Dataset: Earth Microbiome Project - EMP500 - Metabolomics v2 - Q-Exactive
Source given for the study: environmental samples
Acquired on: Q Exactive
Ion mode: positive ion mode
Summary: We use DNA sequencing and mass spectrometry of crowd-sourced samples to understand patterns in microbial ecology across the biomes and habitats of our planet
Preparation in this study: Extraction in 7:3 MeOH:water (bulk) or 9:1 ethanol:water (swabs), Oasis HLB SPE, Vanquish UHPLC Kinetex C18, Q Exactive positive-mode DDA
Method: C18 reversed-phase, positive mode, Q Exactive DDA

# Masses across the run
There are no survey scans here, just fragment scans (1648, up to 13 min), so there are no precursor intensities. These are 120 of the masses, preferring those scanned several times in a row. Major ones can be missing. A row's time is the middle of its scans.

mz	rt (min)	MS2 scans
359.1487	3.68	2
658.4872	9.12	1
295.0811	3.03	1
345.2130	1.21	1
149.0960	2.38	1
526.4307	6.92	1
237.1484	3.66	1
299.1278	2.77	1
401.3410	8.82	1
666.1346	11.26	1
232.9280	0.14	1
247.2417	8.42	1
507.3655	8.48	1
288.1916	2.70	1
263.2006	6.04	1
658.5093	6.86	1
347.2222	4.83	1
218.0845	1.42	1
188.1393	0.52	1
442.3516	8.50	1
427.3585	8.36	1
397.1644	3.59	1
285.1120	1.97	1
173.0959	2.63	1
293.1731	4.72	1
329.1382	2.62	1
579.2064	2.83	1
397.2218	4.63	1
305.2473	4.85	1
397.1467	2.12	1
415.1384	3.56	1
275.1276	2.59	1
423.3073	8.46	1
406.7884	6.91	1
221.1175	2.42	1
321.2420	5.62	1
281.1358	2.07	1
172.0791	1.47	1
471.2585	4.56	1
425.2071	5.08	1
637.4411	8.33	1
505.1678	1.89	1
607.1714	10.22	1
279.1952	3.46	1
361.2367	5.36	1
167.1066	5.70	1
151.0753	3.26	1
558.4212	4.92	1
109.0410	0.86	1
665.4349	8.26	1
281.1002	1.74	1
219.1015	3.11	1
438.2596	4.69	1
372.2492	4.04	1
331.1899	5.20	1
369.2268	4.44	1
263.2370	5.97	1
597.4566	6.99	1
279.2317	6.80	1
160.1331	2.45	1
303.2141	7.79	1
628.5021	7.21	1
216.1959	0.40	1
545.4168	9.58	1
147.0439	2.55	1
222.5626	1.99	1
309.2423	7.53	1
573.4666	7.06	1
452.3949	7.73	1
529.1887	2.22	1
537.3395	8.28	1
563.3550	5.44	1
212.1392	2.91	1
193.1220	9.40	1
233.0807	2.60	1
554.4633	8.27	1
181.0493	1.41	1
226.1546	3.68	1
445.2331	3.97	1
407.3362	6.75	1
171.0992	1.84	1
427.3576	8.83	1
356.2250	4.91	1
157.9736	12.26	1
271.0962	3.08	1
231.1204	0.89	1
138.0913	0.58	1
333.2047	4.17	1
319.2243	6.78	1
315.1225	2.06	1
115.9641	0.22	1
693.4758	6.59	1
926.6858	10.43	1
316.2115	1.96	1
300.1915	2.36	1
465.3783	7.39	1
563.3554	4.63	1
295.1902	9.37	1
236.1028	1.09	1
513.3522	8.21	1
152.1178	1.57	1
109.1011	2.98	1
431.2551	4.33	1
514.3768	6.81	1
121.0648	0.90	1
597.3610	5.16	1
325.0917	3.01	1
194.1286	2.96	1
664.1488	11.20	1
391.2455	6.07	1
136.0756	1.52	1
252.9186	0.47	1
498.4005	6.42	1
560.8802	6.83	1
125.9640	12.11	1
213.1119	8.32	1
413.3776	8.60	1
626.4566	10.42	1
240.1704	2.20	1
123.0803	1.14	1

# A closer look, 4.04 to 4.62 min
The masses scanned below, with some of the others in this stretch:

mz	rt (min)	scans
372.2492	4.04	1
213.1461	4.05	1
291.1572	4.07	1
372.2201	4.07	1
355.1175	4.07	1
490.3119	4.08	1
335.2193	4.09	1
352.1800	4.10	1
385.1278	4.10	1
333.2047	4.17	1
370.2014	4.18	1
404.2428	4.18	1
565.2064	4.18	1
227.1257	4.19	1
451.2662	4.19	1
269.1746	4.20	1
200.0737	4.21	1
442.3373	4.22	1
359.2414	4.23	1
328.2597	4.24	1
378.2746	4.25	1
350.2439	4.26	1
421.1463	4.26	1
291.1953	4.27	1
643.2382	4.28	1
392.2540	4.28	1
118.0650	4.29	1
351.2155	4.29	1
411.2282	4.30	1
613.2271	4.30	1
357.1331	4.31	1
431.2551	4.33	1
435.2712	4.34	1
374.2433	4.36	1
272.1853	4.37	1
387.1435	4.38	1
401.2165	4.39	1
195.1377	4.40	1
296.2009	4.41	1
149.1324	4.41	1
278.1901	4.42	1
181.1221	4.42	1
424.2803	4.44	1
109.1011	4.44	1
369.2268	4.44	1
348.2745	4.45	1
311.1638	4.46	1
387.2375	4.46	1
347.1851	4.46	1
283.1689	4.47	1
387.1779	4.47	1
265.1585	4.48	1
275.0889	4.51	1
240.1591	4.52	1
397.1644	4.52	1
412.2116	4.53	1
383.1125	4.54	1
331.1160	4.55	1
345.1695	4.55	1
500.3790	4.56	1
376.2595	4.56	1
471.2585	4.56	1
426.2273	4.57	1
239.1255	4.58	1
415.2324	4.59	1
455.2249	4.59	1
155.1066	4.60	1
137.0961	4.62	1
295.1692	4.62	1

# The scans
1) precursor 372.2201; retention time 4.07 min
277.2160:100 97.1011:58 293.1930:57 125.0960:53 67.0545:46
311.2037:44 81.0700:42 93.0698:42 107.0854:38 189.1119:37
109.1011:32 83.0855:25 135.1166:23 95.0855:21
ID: Best formula C19H33NO4S as [M+H]+; not identified further.
Fragment ions:
- 311.2037 C18H31O2S+ (loss of CH3NO2)
- 293.1930 C18H29OS+ (loss of CH5NO3)
- 277.2160 C18H29O2+ (loss of CH5NO2S)
- 189.1119 C9H17O4+
- 135.1166 C10H15+
- 125.0960 C8H13O+
- 109.1011 C8H13+
- 107.0854 C8H11+
- 97.1011 C7H13+
- 95.0855 C7H11+
- 93.0698 C7H9+
- 83.0855 C6H11+
- 81.0700 C6H9+
- 67.0545 C5H7+

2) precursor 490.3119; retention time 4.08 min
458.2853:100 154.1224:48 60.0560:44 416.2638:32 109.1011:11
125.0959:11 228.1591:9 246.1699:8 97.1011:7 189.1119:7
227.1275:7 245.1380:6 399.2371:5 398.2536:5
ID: Ion C23H44N3O8+, likely [M+H]+ of C23H43N3O8; structure open. (p = 0.93).
Fragment ions:
- 458.2853 C22H40N3O7+ (loss of CH4O)
- 416.2638 C21H38NO7+ (loss of C2H6N2O)
- 399.2371 C21H35O7+ (loss of C2H9N3O)
- 398.2536 C21H36NO6+ (loss of C2H8N2O2)
- 246.1699 C12H24NO4+
- 245.1380 C12H21O5+
- 228.1591 C12H22NO3+
- 227.1275 C12H19O4+
- 189.1119 C9H17O4+
- 154.1224 C9H16NO+
- 125.0959 C8H13O+
- 109.1011 C8H13+
- 97.1011 C7H13+

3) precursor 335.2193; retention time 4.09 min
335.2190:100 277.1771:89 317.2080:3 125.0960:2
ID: Ion C18H32NaO4+, likely [M+Na]+ of C18H32O4; structure open. (p = 0.96).
Fragment ions:
- 335.2190 C18H32NaO4+ (precursor)
- 277.1771 C15H26NaO3+ (loss of C3H6O)

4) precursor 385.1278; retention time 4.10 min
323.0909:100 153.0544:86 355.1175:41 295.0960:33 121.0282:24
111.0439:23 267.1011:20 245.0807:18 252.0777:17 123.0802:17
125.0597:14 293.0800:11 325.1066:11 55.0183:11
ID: The ion is C21H21O7+. (p = 1.00).
Fragment ions:
- 355.1175 C20H19O6+ (loss of CH2O)
- 325.1066 C19H17O5+ (loss of C2H4O2)
- 323.0909 C19H15O5+ (loss of C2H6O2)
- 295.0960 C18H15O4+ (loss of C3H6O3)
- 293.0800 C18H13O4+ (loss of C3H8O3)
- 267.1011 C17H15O3+
- 252.0777 C16H12O3+•
- 245.0807 C14H13O4+
- 153.0544 C8H9O3+
- 125.0597 C7H9O2+
- 123.0802 C8H11O+
- 121.0282 C7H5O2+
- 111.0439 C6H7O2+
- 55.0183 C3H3O+

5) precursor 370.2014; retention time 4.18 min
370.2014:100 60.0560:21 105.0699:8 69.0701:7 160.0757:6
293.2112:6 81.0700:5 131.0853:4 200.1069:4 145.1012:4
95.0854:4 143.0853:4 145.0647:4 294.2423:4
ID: By mass alone: 145.1012 C11H13+, 143.0853 C11H11+, 131.0853 C10H11+, 105.0699 C8H9+, 95.0854 C7H11+, 81.0700 C6H9+, 69.0701 C5H9+.

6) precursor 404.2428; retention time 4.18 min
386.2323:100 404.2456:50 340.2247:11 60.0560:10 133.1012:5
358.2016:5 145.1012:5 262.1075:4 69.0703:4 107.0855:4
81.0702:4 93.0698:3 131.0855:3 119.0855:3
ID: Ion C23H34NO5+, likely [M+H]+ of C23H33NO5; structure open. (p = 0.82).
Candidates for C23H33NO5 [M+H]+, with the chance of each:
- C=C1CCC2C(C)(C(=O)O)CCCC2(C)C1CCC1=CC(=O)N(C(C)C(=O)O)C1 0.07
- C=C1CCC2C(C)(C(=O)O)CCCC2(C)C1CCC1=CCN(C(C)C(=O)O)C1=O 0.06
- none of these 0.87
Fragment ions:
- 404.2456 C23H34NO5+ (precursor)
- 386.2323 C23H32NO4+ (loss of H2O)
- 358.2016 C21H28NO4+ (loss of C2H6O)
- 340.2247 C19H32O5+•
- 262.1075 C14H16NO4+
- 145.1012 C11H13+
- 133.1012 C10H13+
- 69.0703 C5H9+

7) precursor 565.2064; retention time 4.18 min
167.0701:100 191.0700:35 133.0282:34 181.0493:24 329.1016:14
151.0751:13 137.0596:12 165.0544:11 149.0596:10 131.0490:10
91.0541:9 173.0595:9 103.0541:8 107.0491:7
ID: The ion is C31H33O10+. (p = 0.93).
Fragment ions:
- 329.1016 C18H17O6+
- 191.0700 C11H11O3+
- 181.0493 C9H9O4+
- 173.0595 C11H9O2+
- 167.0701 C9H11O3+
- 165.0544 C9H9O3+
- 151.0751 C9H11O2+
- 149.0596 C9H9O2+
- 137.0596 C8H9O2+
- 133.0282 C8H5O2+
- 131.0490 C9H7O+
- 107.0491 C7H7O+
- 103.0541 C8H7+
- 91.0541 C7H7+

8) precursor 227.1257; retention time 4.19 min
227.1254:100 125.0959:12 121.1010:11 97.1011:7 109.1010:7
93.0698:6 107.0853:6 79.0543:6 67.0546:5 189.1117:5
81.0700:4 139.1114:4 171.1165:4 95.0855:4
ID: Best ion formula, uncertain: C10H20NaO4+. The call may need more than this one scan. (p = 0.75).
Fragment ions:
- 227.1254 C10H20NaO4+ (precursor)
- 189.1117 C9H17O4+ (loss of CH3Na)
- 139.1114 C9H15O+
- 125.0959 C8H13O+
- 121.1010 C9H13+
- 109.1010 C8H13+
- 107.0853 C8H11+
- 97.1011 C7H13+
- 95.0855 C7H11+
- 93.0698 C7H9+
- 81.0700 C6H9+
- 79.0543 C6H7+
- 67.0546 C5H7+

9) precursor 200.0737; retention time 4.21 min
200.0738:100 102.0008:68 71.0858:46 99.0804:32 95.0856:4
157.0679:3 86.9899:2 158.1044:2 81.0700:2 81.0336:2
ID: Ion C9H14NO2S+, likely [M+H]+ of C9H13NO2S; structure open. (p = 0.95).
Fragment ions:
- 200.0738 C9H14NO2S+ (precursor)
- 102.0008 C3H4NOS+ (loss of C6H10O)
- 99.0804 C6H11O+
- 95.0856 C7H11+
- 71.0858 C5H11+

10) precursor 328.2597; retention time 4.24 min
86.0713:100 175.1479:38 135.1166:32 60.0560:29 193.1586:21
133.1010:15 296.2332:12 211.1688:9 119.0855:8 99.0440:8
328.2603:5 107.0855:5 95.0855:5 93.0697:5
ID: Losses from the precursor: CH4O to 296.2332. By mass alone: 135.1166 C10H15+, 133.1010 C10H13+, 119.0855 C9H11+, 107.0855 C8H11+, 99.0440 C5H7O2+, 86.0713 C3H8N3+. Ranked ion formulas (unconfirmed): C17H34N3O3+ 0.48.

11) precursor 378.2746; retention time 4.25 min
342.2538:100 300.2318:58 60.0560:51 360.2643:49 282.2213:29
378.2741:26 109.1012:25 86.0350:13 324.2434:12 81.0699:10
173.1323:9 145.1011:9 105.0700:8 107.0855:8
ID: Ion C21H36N3O3+, likely [M+H]+ of C21H35N3O3; structure open. (p = 0.85).
Fragment ions:
- 378.2741 C21H36N3O3+ (precursor)
- 360.2643 C21H34N3O2+ (loss of H2O)
- 342.2538 C21H32N3O+ (loss of 2 H2O)
- 324.2434 C21H30N3+ (loss of 3 H2O)
- 300.2318 C20H30NO+ (loss of CH6N2O2)
- 282.2213 C20H28N+
- 173.1323 C13H17+
- 145.1011 C11H13+
- 109.1012 C8H13+
- 107.0855 C8H11+
- 105.0700 C8H9+
- 81.0699 C6H9+

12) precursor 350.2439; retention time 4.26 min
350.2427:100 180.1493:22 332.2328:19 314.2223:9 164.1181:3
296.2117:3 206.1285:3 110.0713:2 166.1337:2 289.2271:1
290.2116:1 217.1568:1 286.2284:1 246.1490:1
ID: Ion C19H32N3O3+, likely [M+H]+ of C19H31N3O3; structure open. (p = 0.92).
Fragment ions:
- 350.2427 C19H32N3O3+ (precursor)
- 332.2328 C19H30N3O2+ (loss of H2O)
- 314.2223 C19H28N3O+ (loss of 2 H2O)
- 296.2117 C19H26N3+ (loss of 3 H2O)
- 290.2116 C18H28NO2+ (loss of CH4N2O)
- 289.2271 C18H29N2O+ (loss of CH3NO2)
- 286.2284 C18H28N3+ (loss of CH2O2 + H2O)
- 246.1490 C15H20NO2+
- 206.1285 C11H16N3O+
- 180.1493 C10H18N3+
- 166.1337 C9H16N3+
- 164.1181 C9H14N3+
- 110.0713 C5H8N3+

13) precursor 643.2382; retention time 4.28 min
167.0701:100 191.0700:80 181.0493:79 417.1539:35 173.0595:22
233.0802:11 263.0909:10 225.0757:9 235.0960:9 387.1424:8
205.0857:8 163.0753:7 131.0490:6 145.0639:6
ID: Ion C33H39O13+, likely [M+H]+ of C33H38O13; structure open. (p = 0.88). Likely class: Furanoid lignans.
Fragment ions:
- 417.1539 C22H25O8+
- 387.1424 C21H23O7+
- 263.0909 C14H15O5+
- 235.0960 C13H15O4+
- 233.0802 C13H13O4+
- 225.0757 C11H13O5+
- 205.0857 C12H13O3+
- 191.0700 C11H11O3+
- 181.0493 C9H9O4+
- 173.0595 C11H9O2+
- 167.0701 C9H11O3+
- 163.0753 C10H11O2+
- 145.0639 C10H9O+
- 131.0490 C9H7O+

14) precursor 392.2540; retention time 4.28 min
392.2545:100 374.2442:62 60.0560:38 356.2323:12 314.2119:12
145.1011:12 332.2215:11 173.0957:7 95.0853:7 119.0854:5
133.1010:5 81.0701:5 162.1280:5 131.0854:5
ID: Ion C21H34N3O4+, likely [M+H]+ of C21H33N3O4; structure open. (p = 0.81).
Fragment ions:
- 392.2545 C21H34N3O4+ (precursor)
- 374.2442 C21H32N3O3+ (loss of H2O)
- 356.2323 C21H30N3O2+ (loss of 2 H2O)
- 332.2215 C20H30NO3+ (loss of CH4N2O)
- 314.2119 C20H28NO2+ (loss of CH6N2O2)
- 173.0957 C12H13O+
- 162.1280 C11H16N+
- 145.1011 C11H13+
- 133.1010 C10H13+
- 131.0854 C10H11+
- 119.0854 C9H11+
- 95.0853 C7H11+
- 81.0701 C6H9+

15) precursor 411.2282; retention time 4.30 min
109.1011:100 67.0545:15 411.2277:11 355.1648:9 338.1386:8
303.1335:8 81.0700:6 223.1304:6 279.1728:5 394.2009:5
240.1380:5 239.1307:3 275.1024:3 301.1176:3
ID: Ion C24H31N2O4+; neutral C24H30N2O4, RDBE 11; structure open.
Fragment ions:
- 411.2277 C24H31N2O4+ (precursor)
- 394.2009 C24H28NO4+ (loss of NH3)
- 355.1648 C20H23N2O4+ (loss of C4H8)
- 338.1386 C20H20NO4+ (loss of C4H11N)
- 303.1335 C16H19N2O4+
- 240.1380 C16H18NO+
- 109.1011 C8H13+
- 81.0700 C6H9+
- 67.0545 C5H7+

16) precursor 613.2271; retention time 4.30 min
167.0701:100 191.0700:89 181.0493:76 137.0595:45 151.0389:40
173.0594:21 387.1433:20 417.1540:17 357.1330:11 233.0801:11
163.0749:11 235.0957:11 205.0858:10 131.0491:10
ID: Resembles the [M+H]+ spectrum of HDPP-syringaresinol (COc1cc(C(=O)C(CO)Oc2c(OC)cc(C3OCC4C(c5cc(OC)c(O)c(OC)c5)OCC34)cc2OC)cc(OC)c1O, m/z 643.2385); the precursor differs by -CH2O. Ion C32H37O12+, neutral C32H36O12. The link is tentative.
Fragment ions:
- 417.1540 C22H25O8+
- 387.1433 C21H23O7+
- 357.1330 C20H21O6+
- 235.0957 C13H15O4+
- 233.0801 C13H13O4+
- 205.0858 C12H13O3+
- 191.0700 C11H11O3+
- 181.0493 C9H9O4+
- 173.0594 C11H9O2+
- 167.0701 C9H11O3+
- 163.0749 C10H11O2+
- 151.0389 C8H7O3+
- 137.0595 C8H9O2+
- 131.0491 C9H7O+

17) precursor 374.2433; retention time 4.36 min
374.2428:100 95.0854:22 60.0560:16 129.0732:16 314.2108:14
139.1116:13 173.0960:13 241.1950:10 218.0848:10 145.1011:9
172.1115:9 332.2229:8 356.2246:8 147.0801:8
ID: Appears at about the same time as scan 14, and the two masses fit one molecule, C21H33N3O4, as [M+H]+ there and [M+H-H2O]+ here. From this scan alone: By mass alone: 172.1115 C12H14N+, 145.1011 C11H13+, 139.1116 C9H15O+, 95.0854 C7H11+.

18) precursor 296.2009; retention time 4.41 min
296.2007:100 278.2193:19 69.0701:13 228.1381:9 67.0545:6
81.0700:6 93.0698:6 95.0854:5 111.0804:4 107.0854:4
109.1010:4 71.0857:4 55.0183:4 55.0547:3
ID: The ion is C20H26NO+. Another ion of the same compound would help confirm this. (p = 0.94).
Fragment ions:
- 296.2007 C20H26NO+ (precursor)
- 228.1381 C15H18NO+ (loss of C5H8)
- 111.0804 C7H11O+
- 109.1010 C8H13+
- 107.0854 C8H11+
- 95.0854 C7H11+
- 93.0698 C7H9+
- 81.0700 C6H9+
- 71.0857 C5H11+
- 69.0701 C5H9+
- 67.0545 C5H7+
- 55.0547 C4H7+
- 55.0183 C3H3O+

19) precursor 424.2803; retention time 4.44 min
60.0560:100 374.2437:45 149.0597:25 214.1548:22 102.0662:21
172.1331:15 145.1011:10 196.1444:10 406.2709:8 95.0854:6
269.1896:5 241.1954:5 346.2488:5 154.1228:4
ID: Best ion formula, uncertain: C22H38N3O5+. (p = 0.76).
Fragment ions:
- 406.2709 C22H36N3O4+ (loss of H2O)
- 374.2437 C21H32N3O3+
- 346.2488 C20H32N3O2+ (loss of C2H6O3)
- 269.1896 C19H25O+
- 241.1954 C18H25+
- 214.1548 C10H20N3O2+
- 196.1444 C10H18N3O+
- 172.1331 C9H18NO2+
- 154.1228 C9H16NO+
- 149.0597 C9H9O2+
- 145.1011 C11H13+
- 102.0662 C3H8N3O+
- 95.0854 C7H11+

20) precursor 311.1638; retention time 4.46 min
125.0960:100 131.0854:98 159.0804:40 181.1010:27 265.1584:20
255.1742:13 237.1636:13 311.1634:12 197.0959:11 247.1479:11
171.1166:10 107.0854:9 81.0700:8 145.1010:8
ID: The ion is C20H23O3+. (p = 0.99).
Fragment ions:
- 311.1634 C20H23O3+ (precursor)
- 265.1584 C19H21O+ (loss of CH2O2)
- 255.1742 C18H23O+ (loss of C2O2)
- 247.1479 C19H19+ (loss of CH2O2 + H2O)
- 237.1636 C18H21+ (loss of C2H2O3)
- 197.0959 C14H13O+
- 181.1010 C14H13+
- 171.1166 C13H15+
- 159.0804 C11H11O+
- 145.1010 C11H13+
- 131.0854 C10H11+
- 125.0960 C8H13O+
- 107.0854 C8H11+
- 81.0700 C6H9+

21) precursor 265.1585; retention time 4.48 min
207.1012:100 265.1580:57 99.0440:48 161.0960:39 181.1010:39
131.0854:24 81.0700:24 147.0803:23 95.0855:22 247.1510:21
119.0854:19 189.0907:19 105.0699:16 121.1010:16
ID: Best ion formula, uncertain: C19H21O+. (p = 0.78).
Fragment ions:
- 265.1580 C19H21O+ (precursor)
- 181.1010 C14H13+ (loss of C5H8O)
- 161.0960 C11H13O+
- 147.0803 C10H11O+
- 131.0854 C10H11+
- 121.1010 C9H13+
- 119.0854 C9H11+
- 105.0699 C8H9+
- 95.0855 C7H11+
- 81.0700 C6H9+

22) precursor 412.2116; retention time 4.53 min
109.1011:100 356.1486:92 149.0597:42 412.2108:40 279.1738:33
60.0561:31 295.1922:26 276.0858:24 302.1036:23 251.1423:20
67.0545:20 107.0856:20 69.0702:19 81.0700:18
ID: Best ion formula, uncertain: C24H30NO5+. (p = 0.80).
Fragment ions:
- 412.2108 C24H30NO5+ (precursor)
- 356.1486 C20H22NO5+ (loss of C4H8)
- 295.1922 C20H25NO+•
- 279.1738 C20H23O+
- 276.0858 C14H14NO5+
- 251.1423 C18H19O+
- 149.0597 C9H9O2+
- 109.1011 C8H13+
- 107.0856 C8H11+
- 81.0700 C6H9+
- 69.0702 C5H9+
- 67.0545 C5H7+

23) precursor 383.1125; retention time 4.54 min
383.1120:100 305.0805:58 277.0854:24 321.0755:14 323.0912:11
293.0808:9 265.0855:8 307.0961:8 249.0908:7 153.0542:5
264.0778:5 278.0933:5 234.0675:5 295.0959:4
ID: The ion is C21H19O7+. (p = 1.00).
Fragment ions:
- 383.1120 C21H19O7+ (precursor)
- 323.0912 C19H15O5+ (loss of C2H4O2)
- 321.0755 C19H13O5+ (loss of C2H6O2)
- 307.0961 C19H15O4+ (loss of C2H4O3)
- 305.0805 C19H13O4+ (loss of C2H6O3)
- 295.0959 C18H15O4+ (loss of C3H4O3)
- 293.0808 C18H13O4+ (loss of C3H6O3)
- 277.0854 C18H13O3+
- 265.0855 C17H13O3+
- 249.0908 C17H13O2+
- 153.0542 C8H9O3+

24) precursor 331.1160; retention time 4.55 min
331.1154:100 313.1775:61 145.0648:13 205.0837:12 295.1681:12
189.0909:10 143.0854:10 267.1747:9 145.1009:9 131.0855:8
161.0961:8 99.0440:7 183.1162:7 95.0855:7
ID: Best ion formula, uncertain: C16H20NaO6+. A better scan would help confirm this. (p = 0.64).
Fragment ions:
- 331.1154 C16H20NaO6+ (precursor)
- 205.0837 C10H14NaO3+
- 189.0909 C12H13O2+
- 183.1162 C14H15+
- 161.0961 C11H13O+
- 145.1009 C11H13+
- 145.0648 C10H9O+
- 143.0854 C11H11+
- 131.0855 C10H11+
- 99.0440 C5H7O2+
- 95.0855 C7H11+

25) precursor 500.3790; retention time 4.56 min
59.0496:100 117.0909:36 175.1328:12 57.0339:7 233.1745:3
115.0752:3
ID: [M+NH4]+ of C24H50O9, probably PPG (8), CC(O)COC(C)COC(C)COC(C)COC(C)COC(C)COC(C)COC(C)CO. (p = 0.72).
Candidates for C24H50O9 [M+NH4]+, with the chance of each:
- PPG (8), CC(O)COC(C)COC(C)COC(C)COC(C)COC(C)COC(C)COC(C)CO 0.72
- CC(O)COC(C)COC(C)COC(C)COCC(C)OCC(C)OCC(C)OCC(C)O 0.06
- none of these 0.22
Fragment ions:
- 175.1328 C9H19O3+
- 117.0909 C6H13O2+
- 59.0496 C3H7O+
- 57.0339 C3H5O+

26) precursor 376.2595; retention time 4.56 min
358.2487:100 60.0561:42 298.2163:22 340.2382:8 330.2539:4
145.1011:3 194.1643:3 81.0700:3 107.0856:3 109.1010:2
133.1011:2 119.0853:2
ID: Ion C21H34N3O3+, likely [M+H]+ of C21H33N3O3; structure open. (p = 0.92).
Candidates for C21H33N3O3 [M+H]+, with the chance of each:
- CC1(CNC(=N)N)C2CCC(C3CCCCC3)C13CC(O)C(C(=O)O)=C3C2 (in silico) 0.20
- none of these 0.80
Fragment ions:
- 358.2487 C21H32N3O2+ (loss of H2O)
- 340.2382 C21H30N3O+ (loss of 2 H2O)
- 330.2539 C20H32N3O+ (loss of CH2O2)
- 298.2163 C20H28NO+ (loss of CH6N2O2)

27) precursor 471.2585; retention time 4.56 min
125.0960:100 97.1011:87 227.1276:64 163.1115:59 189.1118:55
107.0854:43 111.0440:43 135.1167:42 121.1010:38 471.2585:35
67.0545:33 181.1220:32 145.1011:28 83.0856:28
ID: Ion C24H39O9+, likely [M+H]+ of C24H38O9; structure open. (p = 0.76).
Fragment ions:
- 471.2585 C24H39O9+ (precursor)
- 227.1276 C12H19O4+
- 189.1118 C9H17O4+
- 181.1220 C11H17O2+
- 163.1115 C11H15O+
- 145.1011 C11H13+
- 135.1167 C10H15+
- 125.0960 C8H13O+
- 121.1010 C9H13+
- 111.0440 C6H7O2+
- 107.0854 C8H11+
- 97.1011 C7H13+
- 83.0856 C6H11+
- 67.0545 C5H7+

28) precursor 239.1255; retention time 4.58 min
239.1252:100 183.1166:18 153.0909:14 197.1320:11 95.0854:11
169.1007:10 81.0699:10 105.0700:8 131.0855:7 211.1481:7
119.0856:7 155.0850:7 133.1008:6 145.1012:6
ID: Ion C11H20NaO4+, likely [M+Na]+ of C11H20O4; structure open. (p = 0.71).
Fragment ions:
- 239.1252 C11H20NaO4+ (precursor)
- 153.0909 C9H13O2+
- 145.1012 C11H13+
- 133.1008 C10H13+
- 131.0855 C10H11+
- 119.0856 C9H11+
- 105.0700 C8H9+
- 95.0854 C7H11+
- 81.0699 C6H9+

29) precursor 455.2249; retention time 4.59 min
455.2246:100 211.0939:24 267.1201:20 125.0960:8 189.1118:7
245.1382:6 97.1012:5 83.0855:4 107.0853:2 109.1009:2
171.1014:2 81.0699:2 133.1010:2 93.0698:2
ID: Best ion formula, uncertain: C21H36NaO9+.
Fragment ions:
- 455.2246 C21H36NaO9+ (precursor)
- 267.1201 C12H20NaO5+
- 245.1382 C12H21O5+
- 211.0939 C9H16NaO4+
- 189.1118 C9H17O4+
- 171.1014 C9H15O3+
- 133.1010 C10H13+
- 125.0960 C8H13O+
- 109.1009 C8H13+
- 107.0853 C8H11+
- 97.1012 C7H13+
- 93.0698 C7H9+
- 83.0855 C6H11+
- 81.0699 C6H9+

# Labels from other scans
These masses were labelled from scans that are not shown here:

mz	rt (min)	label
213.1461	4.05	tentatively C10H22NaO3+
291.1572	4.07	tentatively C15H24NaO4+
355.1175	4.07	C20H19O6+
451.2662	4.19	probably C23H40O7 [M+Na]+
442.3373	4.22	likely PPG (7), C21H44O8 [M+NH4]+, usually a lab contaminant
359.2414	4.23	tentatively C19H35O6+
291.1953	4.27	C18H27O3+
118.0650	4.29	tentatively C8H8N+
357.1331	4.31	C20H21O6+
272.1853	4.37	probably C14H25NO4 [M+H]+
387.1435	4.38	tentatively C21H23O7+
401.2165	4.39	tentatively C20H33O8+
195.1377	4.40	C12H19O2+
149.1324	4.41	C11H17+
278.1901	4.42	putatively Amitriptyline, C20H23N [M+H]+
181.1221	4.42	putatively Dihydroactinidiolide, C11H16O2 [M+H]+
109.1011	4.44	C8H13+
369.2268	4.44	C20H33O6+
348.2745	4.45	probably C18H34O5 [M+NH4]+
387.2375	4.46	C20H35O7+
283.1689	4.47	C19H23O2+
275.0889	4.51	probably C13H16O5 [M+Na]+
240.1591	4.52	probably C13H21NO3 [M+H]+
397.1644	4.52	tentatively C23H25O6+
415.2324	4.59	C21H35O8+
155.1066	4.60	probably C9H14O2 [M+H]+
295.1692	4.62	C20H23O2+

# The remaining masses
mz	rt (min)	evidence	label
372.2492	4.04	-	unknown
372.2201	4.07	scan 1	probably C19H33NO4S [M+H]+
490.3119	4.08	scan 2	probably C23H43N3O8 [M+H]+
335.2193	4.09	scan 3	probably C18H32O4 [M+Na]+
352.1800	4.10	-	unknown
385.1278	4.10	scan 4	C21H21O7+
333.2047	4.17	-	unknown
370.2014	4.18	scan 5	unknown
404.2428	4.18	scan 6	probably C23H33NO5 [M+H]+
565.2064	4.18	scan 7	C31H33O10+
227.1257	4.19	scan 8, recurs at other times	tentatively C10H20NaO4+ (perhaps background, or a peak's tail)
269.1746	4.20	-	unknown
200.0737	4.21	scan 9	probably C9H13NO2S [M+H]+
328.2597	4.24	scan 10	unknown
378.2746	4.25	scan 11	probably C21H35N3O3 [M+H]+
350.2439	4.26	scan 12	probably C19H31N3O3 [M+H]+
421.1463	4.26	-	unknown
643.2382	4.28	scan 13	probably C33H38O13 [M+H]+
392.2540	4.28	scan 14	probably C21H33N3O4 [M+H]+
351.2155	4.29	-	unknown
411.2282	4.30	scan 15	C24H31N2O4+
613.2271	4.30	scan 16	probably C32H36O12 [M+H]+
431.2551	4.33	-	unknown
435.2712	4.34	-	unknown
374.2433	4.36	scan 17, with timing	probably [M+H-H2O]+ of the molecule that gives 392.2540 (C21H33N3O4)
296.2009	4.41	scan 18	probably C20H26NO+
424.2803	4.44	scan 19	tentatively C22H38N3O5+
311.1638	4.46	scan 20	C20H23O3+
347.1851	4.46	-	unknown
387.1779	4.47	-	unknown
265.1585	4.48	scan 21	tentatively C19H21O+
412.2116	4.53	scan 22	tentatively C24H30NO5+
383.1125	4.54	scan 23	C21H19O7+
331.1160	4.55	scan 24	tentatively C16H20NaO6+
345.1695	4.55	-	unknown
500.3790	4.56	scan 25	likely PPG (8), C24H50O9 [M+NH4]+, usually a lab contaminant
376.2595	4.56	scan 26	probably C21H33N3O3 [M+H]+
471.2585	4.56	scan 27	probably C24H38O9 [M+H]+
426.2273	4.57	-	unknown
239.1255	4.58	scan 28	probably C11H20O4 [M+Na]+
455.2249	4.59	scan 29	tentatively C21H36NaO9+
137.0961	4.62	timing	probably [M+H-H2O]+ of the molecule that gives 155.1066 (C9H14O2)

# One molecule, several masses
- At 4.28 min, 2 masses probably come from one molecule, C21H33N3O4: 392.2540 [M+H]+ and 374.2433 [M+H-H2O]+.
- At 4.60 min, 2 masses probably come from one molecule, C9H14O2: 155.1066 [M+H]+ and 137.0961 [M+H-H2O]+.